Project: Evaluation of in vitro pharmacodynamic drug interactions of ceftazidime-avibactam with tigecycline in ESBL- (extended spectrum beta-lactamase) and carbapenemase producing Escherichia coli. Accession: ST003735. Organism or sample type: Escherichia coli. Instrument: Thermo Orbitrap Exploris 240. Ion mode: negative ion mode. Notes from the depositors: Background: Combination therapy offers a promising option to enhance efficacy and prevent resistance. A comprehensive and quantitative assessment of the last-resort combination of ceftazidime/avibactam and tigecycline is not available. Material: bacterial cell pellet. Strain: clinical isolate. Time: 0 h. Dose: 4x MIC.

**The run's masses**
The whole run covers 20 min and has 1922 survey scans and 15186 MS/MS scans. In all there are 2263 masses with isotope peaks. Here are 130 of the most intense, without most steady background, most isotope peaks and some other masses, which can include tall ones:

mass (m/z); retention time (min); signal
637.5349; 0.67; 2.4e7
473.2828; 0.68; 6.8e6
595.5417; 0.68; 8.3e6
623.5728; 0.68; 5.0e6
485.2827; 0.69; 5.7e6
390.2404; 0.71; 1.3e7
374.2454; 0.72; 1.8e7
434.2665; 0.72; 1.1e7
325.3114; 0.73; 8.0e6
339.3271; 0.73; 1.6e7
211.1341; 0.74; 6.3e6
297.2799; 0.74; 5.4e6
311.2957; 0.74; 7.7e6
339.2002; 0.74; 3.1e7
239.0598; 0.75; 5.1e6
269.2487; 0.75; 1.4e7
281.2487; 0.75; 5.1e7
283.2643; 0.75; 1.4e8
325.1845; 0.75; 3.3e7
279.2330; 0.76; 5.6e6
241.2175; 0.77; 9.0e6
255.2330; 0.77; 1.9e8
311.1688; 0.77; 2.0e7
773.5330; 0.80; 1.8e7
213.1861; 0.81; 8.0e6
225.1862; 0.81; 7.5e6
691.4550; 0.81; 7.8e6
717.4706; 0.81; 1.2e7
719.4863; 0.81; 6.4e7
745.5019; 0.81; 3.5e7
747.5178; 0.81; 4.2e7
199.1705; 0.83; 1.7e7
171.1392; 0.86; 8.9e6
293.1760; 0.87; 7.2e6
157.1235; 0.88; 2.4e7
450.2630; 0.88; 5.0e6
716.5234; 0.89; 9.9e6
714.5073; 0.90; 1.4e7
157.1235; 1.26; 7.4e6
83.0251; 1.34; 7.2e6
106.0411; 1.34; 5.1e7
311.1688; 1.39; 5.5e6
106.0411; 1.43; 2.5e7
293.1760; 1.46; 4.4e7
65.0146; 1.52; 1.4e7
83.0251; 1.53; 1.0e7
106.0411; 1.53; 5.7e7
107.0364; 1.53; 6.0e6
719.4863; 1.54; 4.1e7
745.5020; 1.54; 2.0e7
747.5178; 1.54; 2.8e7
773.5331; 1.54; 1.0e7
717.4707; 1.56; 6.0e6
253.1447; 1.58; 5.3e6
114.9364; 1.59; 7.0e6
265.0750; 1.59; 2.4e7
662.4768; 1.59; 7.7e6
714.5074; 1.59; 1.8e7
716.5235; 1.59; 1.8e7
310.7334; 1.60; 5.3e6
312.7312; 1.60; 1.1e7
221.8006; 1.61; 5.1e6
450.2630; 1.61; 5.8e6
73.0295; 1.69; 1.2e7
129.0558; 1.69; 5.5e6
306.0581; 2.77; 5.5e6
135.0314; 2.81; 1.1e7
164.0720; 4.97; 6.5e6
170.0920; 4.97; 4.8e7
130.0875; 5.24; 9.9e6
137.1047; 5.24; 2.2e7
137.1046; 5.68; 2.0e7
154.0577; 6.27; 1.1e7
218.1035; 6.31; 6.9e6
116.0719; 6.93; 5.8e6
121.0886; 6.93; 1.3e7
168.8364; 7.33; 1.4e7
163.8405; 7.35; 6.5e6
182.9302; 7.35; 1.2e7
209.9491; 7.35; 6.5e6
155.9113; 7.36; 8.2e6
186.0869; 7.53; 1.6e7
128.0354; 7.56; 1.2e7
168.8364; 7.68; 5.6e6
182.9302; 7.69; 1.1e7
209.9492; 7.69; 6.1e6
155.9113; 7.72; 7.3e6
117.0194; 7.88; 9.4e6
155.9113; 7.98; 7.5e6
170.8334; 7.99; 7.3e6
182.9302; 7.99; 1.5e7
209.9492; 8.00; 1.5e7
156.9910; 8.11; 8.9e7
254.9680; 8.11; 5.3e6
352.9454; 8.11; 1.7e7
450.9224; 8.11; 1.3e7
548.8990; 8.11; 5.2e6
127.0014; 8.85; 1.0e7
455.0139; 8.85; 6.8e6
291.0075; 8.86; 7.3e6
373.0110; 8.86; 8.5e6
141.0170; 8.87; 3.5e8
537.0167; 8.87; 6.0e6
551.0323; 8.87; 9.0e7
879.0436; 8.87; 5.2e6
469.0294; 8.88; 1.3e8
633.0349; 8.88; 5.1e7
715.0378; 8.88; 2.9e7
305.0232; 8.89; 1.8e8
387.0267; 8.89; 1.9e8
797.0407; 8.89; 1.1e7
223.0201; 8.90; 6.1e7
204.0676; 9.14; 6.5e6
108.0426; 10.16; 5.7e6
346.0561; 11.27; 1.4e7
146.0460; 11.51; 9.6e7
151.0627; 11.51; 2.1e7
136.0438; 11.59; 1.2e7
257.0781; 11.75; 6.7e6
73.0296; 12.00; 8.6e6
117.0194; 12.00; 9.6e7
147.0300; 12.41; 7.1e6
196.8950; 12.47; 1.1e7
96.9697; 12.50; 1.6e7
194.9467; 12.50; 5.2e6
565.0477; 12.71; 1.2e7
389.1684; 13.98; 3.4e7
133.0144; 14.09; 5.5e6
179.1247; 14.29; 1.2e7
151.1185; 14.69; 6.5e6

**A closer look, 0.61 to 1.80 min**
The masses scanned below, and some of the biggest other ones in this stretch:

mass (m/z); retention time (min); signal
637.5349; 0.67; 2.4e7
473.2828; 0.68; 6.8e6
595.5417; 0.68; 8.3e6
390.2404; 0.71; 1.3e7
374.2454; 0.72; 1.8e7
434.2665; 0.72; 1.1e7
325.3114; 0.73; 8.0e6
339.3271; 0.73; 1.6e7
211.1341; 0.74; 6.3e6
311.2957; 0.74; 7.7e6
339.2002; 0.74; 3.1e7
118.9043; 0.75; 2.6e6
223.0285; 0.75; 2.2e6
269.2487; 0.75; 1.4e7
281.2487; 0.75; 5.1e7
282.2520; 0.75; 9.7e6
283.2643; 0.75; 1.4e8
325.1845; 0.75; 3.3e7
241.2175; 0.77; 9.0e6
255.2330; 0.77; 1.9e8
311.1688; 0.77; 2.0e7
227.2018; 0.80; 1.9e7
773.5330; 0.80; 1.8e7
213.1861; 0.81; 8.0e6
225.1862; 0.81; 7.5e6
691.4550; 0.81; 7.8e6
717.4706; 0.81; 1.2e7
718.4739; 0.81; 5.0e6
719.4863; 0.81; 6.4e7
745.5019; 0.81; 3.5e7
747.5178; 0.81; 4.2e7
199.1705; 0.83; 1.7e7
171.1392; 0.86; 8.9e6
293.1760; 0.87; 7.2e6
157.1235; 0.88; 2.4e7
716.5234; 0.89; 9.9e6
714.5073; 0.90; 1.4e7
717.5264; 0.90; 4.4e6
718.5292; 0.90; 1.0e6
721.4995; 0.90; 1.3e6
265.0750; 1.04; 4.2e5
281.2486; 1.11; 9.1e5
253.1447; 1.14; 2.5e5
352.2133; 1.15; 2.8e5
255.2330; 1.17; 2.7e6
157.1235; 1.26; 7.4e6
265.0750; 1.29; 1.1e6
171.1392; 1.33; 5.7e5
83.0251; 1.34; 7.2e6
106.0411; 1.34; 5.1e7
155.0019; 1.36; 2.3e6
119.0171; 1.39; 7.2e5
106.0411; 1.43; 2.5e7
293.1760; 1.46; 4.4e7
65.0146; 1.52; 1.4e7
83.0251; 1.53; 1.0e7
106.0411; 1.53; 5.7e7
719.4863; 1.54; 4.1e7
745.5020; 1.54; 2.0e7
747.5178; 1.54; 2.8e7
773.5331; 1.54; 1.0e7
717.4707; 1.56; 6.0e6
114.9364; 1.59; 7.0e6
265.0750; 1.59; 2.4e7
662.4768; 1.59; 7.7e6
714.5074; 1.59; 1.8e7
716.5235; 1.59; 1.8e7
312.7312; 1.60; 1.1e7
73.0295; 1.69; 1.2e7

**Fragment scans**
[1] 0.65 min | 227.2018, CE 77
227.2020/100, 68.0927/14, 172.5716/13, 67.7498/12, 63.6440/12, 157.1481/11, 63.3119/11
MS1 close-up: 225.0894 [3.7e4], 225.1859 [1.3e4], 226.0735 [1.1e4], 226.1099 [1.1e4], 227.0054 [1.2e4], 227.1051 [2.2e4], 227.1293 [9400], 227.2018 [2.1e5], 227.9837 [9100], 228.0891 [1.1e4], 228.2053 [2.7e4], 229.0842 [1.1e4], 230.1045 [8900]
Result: The ion is C14H27O2-. A better scan would help confirm this.

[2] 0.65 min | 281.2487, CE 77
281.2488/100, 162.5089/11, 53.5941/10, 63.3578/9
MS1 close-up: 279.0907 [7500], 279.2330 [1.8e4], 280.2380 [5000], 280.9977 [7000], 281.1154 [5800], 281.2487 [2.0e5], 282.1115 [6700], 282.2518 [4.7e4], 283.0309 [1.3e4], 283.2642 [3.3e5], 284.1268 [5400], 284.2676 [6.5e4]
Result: The ion is C18H33O2-. A better scan would help confirm this.

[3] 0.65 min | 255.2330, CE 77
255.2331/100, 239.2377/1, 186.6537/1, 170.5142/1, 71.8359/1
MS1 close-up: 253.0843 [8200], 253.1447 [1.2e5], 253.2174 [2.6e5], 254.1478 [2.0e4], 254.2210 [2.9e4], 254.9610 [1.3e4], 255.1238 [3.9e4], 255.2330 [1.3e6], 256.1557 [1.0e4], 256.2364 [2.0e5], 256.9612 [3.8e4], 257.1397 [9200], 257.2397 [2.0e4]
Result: The ion is C16H31O2-. A better scan would help confirm this.

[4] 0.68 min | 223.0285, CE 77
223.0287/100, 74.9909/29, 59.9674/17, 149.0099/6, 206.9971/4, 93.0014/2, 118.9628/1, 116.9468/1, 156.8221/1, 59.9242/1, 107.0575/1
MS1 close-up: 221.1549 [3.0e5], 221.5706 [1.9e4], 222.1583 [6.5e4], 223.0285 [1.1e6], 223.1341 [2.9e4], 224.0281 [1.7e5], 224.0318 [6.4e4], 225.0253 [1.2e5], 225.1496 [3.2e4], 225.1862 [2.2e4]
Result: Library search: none. Formula candidates: C7H11O6S- 0.81. Top candidate: [M-H]- of C7H12O6S. Under C7H11O6S-: assigned product ions: 206.9971 C6H7O6S-, 149.0099 C4H5O6-, 93.0014 C2H5O2S-, 74.9909 C2H3OS-.

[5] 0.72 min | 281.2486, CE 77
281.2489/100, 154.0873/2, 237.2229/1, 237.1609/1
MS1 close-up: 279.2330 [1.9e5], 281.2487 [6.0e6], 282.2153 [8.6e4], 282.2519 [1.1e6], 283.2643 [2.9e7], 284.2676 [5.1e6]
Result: Best ion formula, uncertain: C18H33O2-. May be an in-source fragment.

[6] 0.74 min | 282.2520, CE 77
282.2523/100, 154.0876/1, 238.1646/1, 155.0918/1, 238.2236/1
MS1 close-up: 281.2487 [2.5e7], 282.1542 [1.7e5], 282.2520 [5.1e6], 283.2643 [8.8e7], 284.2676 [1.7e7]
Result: The ion is C18H33O2-. What was isolated is the M+1 isotope of that ion.

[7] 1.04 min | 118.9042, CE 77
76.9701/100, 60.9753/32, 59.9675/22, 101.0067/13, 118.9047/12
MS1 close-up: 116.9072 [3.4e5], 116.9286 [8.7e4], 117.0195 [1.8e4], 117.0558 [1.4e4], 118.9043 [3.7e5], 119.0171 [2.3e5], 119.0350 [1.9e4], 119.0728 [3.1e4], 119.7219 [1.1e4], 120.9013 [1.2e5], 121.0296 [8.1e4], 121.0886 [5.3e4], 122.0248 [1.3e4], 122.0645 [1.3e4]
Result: Likely inorganic or metal-containing ion. (p = 0.80)

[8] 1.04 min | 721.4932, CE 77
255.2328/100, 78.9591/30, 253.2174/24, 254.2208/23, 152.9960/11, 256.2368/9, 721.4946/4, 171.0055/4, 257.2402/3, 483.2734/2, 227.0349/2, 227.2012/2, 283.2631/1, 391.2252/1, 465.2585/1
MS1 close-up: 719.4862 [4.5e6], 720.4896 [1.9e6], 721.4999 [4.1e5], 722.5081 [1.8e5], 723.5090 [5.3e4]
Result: Best ion formula, uncertain: C38H72O10P-.

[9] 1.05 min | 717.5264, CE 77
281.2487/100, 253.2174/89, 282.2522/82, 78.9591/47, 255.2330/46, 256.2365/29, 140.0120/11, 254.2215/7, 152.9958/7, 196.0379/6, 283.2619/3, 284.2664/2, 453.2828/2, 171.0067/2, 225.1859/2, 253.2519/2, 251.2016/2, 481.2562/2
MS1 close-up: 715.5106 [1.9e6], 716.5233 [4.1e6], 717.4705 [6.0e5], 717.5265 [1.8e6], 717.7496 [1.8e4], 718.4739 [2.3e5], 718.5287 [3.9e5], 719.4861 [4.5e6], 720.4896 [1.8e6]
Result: Probably PE 34:1, C39H76NO8P, as [M-H]-. What was isolated is the M+1 isotope of that ion. (p = 0.79)

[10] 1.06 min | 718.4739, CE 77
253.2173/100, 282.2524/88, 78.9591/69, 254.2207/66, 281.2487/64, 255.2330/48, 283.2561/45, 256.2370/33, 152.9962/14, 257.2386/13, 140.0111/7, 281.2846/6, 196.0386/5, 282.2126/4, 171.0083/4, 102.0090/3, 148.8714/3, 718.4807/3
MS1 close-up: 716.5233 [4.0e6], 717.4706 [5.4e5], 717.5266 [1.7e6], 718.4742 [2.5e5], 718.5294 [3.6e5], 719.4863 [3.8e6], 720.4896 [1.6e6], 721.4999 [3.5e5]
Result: Best ion formula, uncertain: C38H70O10P-. The spectrum may be mixed.

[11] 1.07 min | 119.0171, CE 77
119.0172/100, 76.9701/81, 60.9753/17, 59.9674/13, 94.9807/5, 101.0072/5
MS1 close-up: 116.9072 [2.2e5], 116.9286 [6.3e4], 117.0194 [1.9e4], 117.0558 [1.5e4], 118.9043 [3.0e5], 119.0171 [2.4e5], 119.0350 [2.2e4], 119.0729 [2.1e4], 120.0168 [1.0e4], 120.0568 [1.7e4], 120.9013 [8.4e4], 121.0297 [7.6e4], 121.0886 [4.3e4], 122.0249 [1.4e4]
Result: Best ion formula, uncertain: C4H7O2S-. (p = 0.51) The spectrum may be mixed.
Peaks:
  60.9753: CHOS- (C3H6O lost)
  76.9701: CHO2S- (C3H6 lost)
  101.0072: C4H5OS- (H2O lost)
  119.0172: C4H7O2S- (precursor)

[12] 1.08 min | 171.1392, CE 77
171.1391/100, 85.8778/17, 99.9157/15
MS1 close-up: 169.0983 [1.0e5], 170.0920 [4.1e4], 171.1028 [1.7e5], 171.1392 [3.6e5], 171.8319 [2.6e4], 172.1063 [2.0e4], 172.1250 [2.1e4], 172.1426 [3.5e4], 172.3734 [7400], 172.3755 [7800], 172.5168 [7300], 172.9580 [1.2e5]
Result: Best ion formula, uncertain: C10H19O2-. A better scan would help confirm this.

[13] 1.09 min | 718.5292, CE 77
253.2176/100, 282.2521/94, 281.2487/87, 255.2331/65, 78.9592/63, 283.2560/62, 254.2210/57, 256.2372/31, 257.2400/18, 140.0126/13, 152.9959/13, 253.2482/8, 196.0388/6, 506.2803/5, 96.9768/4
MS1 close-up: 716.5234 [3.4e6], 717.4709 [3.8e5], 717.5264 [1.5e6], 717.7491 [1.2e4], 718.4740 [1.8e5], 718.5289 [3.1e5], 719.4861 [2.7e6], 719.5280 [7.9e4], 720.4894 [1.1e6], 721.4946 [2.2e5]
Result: Probably PE 34:1, C39H76NO8P, as [M-H]-. What was isolated is the M+2 isotope of that ion. (p = 0.74)

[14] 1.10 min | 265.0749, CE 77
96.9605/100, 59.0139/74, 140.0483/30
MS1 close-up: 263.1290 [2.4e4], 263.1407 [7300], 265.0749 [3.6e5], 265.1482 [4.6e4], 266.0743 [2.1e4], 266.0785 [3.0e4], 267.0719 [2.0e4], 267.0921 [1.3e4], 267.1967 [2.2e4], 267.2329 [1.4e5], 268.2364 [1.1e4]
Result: Ion C10H17O6S-, likely [M-H]- of C10H18O6S; structure open. A better scan would help confirm this. (p = 0.74).
Peaks:
  59.0139: C2H3O2-
  96.9605: HO4S- (C10H16O2 lost)
  140.0483: C7H8O3-•

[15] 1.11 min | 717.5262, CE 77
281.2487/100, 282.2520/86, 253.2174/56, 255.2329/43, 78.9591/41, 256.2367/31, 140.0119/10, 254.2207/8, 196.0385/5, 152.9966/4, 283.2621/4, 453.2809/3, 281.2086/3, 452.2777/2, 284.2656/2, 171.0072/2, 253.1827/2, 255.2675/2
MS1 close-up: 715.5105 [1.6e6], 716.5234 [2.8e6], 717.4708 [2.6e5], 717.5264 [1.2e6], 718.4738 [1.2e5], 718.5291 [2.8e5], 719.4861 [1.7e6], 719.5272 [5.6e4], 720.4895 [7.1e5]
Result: Probably PE 34:1, C39H76NO8P, as [M-H]-. What was isolated is the M+1 isotope of that ion. (p = 0.79)

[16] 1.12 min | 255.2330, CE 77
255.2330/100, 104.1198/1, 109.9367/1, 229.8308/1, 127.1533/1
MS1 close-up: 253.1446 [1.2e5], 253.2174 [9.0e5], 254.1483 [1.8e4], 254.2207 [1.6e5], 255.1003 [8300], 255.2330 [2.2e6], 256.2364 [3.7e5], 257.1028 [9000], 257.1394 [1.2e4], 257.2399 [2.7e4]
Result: The ion is C16H31O2-. May be an in-source fragment.

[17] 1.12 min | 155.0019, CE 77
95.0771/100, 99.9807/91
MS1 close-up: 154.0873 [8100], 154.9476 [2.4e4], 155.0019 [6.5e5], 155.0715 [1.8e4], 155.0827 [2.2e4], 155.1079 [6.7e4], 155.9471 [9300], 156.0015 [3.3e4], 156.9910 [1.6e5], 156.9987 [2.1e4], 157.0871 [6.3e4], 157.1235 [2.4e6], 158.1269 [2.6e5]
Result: Best ion formula, uncertain: C3H7O5S-. A better scan would help confirm this.

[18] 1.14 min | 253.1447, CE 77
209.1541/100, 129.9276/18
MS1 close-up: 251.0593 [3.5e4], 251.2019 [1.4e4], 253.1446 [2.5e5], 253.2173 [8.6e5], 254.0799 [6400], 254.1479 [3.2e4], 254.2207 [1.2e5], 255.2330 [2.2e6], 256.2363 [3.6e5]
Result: Ion C14H21O4-, likely [M-H]- of C14H22O4; structure open. (p = 0.81) The spectrum may be mixed.
Peaks:
  209.1541: C13H21O2- (CO2 lost)
Structure candidates for C14H22O4 [M-H]-, most likely first:
  C=C1C(=O)OC(CCCCCCCC)C1C(=O)O 0.14
  other 0.86

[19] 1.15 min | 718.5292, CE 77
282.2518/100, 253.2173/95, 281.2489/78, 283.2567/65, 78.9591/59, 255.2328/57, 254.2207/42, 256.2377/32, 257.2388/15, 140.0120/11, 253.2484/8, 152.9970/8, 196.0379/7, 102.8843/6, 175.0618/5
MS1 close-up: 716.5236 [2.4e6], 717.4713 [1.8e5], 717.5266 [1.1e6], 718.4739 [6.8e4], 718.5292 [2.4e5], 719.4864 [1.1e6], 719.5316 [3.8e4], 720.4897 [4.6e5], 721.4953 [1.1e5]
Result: The ion is C39H75NO8P-. What was isolated is the M+2 isotope of that ion. (p = 0.92)

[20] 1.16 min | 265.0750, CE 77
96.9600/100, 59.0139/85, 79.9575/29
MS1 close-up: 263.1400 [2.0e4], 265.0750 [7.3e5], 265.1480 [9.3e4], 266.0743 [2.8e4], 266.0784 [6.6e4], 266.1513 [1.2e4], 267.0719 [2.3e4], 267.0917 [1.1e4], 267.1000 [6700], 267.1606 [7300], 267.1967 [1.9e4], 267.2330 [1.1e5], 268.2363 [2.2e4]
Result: The ion is C10H17O6S-. A better scan would help confirm this. (p = 0.96).
Peaks:
  59.0139: C2H3O2-
  96.9600: HO4S- (C10H16O2 lost)

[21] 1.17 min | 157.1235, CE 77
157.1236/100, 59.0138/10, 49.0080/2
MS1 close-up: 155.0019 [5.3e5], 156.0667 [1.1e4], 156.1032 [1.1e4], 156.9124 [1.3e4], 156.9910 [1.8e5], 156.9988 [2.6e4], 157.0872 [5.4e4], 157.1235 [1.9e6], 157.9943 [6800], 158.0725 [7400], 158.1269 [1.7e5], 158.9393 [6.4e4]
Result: Ion C9H17O2-, likely [M-H]- of C9H18O2; structure open. A better scan would help confirm this. (p = 0.77).
Peaks:
  49.0080: C4H-
  59.0138: C2H3O2- (C7H14 lost)
  157.1236: C9H17O2- (precursor)
Structure candidates for C9H18O2 [M-H]-, most likely first:
  Heptyl acetate, CCCCCCCOC(C)=O 0.26
  other 0.74

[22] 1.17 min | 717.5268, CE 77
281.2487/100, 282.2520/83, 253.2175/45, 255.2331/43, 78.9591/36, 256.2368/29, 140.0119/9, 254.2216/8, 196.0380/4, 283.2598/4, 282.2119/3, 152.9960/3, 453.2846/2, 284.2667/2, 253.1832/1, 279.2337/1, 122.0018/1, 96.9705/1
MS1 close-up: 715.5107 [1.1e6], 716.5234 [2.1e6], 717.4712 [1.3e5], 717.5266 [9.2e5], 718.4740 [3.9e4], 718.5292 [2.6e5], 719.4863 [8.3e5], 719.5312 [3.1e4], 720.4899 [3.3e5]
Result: Probably PE 34:1, C39H76NO8P, as [M-H]-. What was isolated is the M+1 isotope of that ion. (p = 0.79)

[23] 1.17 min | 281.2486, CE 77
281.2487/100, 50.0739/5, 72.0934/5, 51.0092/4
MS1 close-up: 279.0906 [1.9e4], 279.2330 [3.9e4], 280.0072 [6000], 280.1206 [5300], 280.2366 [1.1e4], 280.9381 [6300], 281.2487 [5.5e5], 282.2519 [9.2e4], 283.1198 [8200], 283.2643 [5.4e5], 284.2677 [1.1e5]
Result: The ion is C18H33O2-. May be an in-source fragment.

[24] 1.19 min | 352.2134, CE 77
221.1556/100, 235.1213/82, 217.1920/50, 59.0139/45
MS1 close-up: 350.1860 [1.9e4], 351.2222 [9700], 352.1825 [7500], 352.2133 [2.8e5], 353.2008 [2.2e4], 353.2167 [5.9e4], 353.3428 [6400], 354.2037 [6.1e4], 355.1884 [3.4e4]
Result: The ion is C19H30NO5-. A better scan would help confirm this. (p = 0.95).
Peaks:
  59.0139: C2H3O2-
  221.1556: C14H21O2- (C5H9NO3 lost)
  235.1213: C13H17NO3-•
Structure candidates for C18H29NO3 [M+HCOO]-, most likely first:
  Fawcettiine (beta-Lofoline), CC(=O)OC1CC2C(O)C(C)CC34C1CCCN3CCCC24 0.12
  other 0.88

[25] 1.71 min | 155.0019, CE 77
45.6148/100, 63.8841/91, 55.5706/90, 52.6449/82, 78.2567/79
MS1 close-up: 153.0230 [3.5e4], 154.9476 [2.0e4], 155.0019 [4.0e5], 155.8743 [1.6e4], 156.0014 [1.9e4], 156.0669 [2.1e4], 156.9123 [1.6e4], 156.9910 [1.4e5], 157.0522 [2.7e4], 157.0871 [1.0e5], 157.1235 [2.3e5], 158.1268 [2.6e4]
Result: Best ion formula, uncertain: C3H7O5S-. A better scan would help confirm this. Much of the strong signal is not assigned to this ion.

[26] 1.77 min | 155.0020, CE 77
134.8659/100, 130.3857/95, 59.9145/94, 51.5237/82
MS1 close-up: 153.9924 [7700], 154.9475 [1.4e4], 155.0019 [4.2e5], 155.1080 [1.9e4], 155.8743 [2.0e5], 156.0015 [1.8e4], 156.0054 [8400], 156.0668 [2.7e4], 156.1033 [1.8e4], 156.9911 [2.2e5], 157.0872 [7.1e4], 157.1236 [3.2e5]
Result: Best ion formula, uncertain: C3H7O5S-. A better scan would help confirm this. Much of the strong signal is not assigned to this ion.

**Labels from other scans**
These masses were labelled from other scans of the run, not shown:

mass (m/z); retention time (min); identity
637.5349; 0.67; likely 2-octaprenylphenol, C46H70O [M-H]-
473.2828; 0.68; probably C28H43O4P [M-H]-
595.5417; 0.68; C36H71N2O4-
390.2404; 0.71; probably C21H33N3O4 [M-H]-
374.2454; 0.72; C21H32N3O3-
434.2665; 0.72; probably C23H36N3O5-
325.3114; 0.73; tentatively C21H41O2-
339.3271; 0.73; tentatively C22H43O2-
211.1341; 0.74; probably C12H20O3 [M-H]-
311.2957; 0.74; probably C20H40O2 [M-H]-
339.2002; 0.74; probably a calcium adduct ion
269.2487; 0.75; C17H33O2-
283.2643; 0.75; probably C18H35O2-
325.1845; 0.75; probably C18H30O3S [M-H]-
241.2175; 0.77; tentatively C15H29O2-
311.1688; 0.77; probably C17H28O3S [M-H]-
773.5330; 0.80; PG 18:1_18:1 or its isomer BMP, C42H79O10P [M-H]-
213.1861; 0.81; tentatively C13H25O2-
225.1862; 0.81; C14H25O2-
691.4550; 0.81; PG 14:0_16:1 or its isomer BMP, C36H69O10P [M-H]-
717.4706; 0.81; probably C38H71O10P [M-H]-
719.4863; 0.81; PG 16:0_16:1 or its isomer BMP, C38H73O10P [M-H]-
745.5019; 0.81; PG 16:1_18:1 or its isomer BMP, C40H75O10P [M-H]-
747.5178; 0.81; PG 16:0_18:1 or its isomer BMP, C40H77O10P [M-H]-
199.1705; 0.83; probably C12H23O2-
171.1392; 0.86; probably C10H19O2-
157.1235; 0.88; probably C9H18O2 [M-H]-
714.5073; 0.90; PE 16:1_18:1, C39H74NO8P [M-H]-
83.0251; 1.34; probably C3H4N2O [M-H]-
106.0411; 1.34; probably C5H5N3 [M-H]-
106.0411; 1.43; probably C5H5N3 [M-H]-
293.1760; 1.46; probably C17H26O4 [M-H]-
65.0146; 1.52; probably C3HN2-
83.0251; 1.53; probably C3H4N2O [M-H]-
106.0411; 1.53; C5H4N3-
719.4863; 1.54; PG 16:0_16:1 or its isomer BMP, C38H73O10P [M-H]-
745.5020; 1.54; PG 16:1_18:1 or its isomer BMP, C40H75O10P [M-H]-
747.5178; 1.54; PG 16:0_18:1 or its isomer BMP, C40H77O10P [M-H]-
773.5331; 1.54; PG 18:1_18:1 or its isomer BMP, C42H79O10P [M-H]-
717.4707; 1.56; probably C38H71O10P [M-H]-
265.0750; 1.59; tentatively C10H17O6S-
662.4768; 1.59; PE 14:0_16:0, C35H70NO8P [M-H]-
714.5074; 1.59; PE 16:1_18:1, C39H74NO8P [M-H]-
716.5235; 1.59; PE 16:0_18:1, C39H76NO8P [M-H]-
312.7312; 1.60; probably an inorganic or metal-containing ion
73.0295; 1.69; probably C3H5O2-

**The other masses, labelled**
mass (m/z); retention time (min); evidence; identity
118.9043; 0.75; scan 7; probably an inorganic or metal-containing ion
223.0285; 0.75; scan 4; unknown
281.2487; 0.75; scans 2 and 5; probably C18H33O2-
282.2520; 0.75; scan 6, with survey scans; probably an isotope peak of 281.2487
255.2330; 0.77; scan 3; probably C16H31O2-
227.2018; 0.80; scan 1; probably C14H27O2-
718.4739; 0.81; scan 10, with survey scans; probably an isotope peak of 717.4706
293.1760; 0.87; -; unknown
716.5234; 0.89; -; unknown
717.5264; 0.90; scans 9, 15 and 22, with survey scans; probably an isotope peak of 716.5234
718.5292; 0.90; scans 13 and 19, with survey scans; probably an isotope peak of 716.5234
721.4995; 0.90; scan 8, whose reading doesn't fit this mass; unknown
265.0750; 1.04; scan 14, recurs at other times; probably C10H18O6S [M-H]- (perhaps background, or a peak's tail)
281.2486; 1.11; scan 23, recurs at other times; probably C18H33O2- (perhaps background, or a peak's tail)
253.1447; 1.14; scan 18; probably C14H22O4 [M-H]- (the spectrum may be mixed)
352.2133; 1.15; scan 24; probably C19H30NO5-
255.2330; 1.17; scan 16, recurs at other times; probably C16H31O2- (perhaps background, or a peak's tail)
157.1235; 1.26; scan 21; probably C9H18O2 [M-H]-
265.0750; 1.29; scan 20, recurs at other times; probably C10H17O6S- (perhaps background, or a peak's tail)
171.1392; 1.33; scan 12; tentatively C10H19O2-
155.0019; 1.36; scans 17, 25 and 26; tentatively C3H7O5S-
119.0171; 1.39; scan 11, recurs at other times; tentatively C4H7O2S- (the spectrum may be mixed) (perhaps background, or a peak's tail)
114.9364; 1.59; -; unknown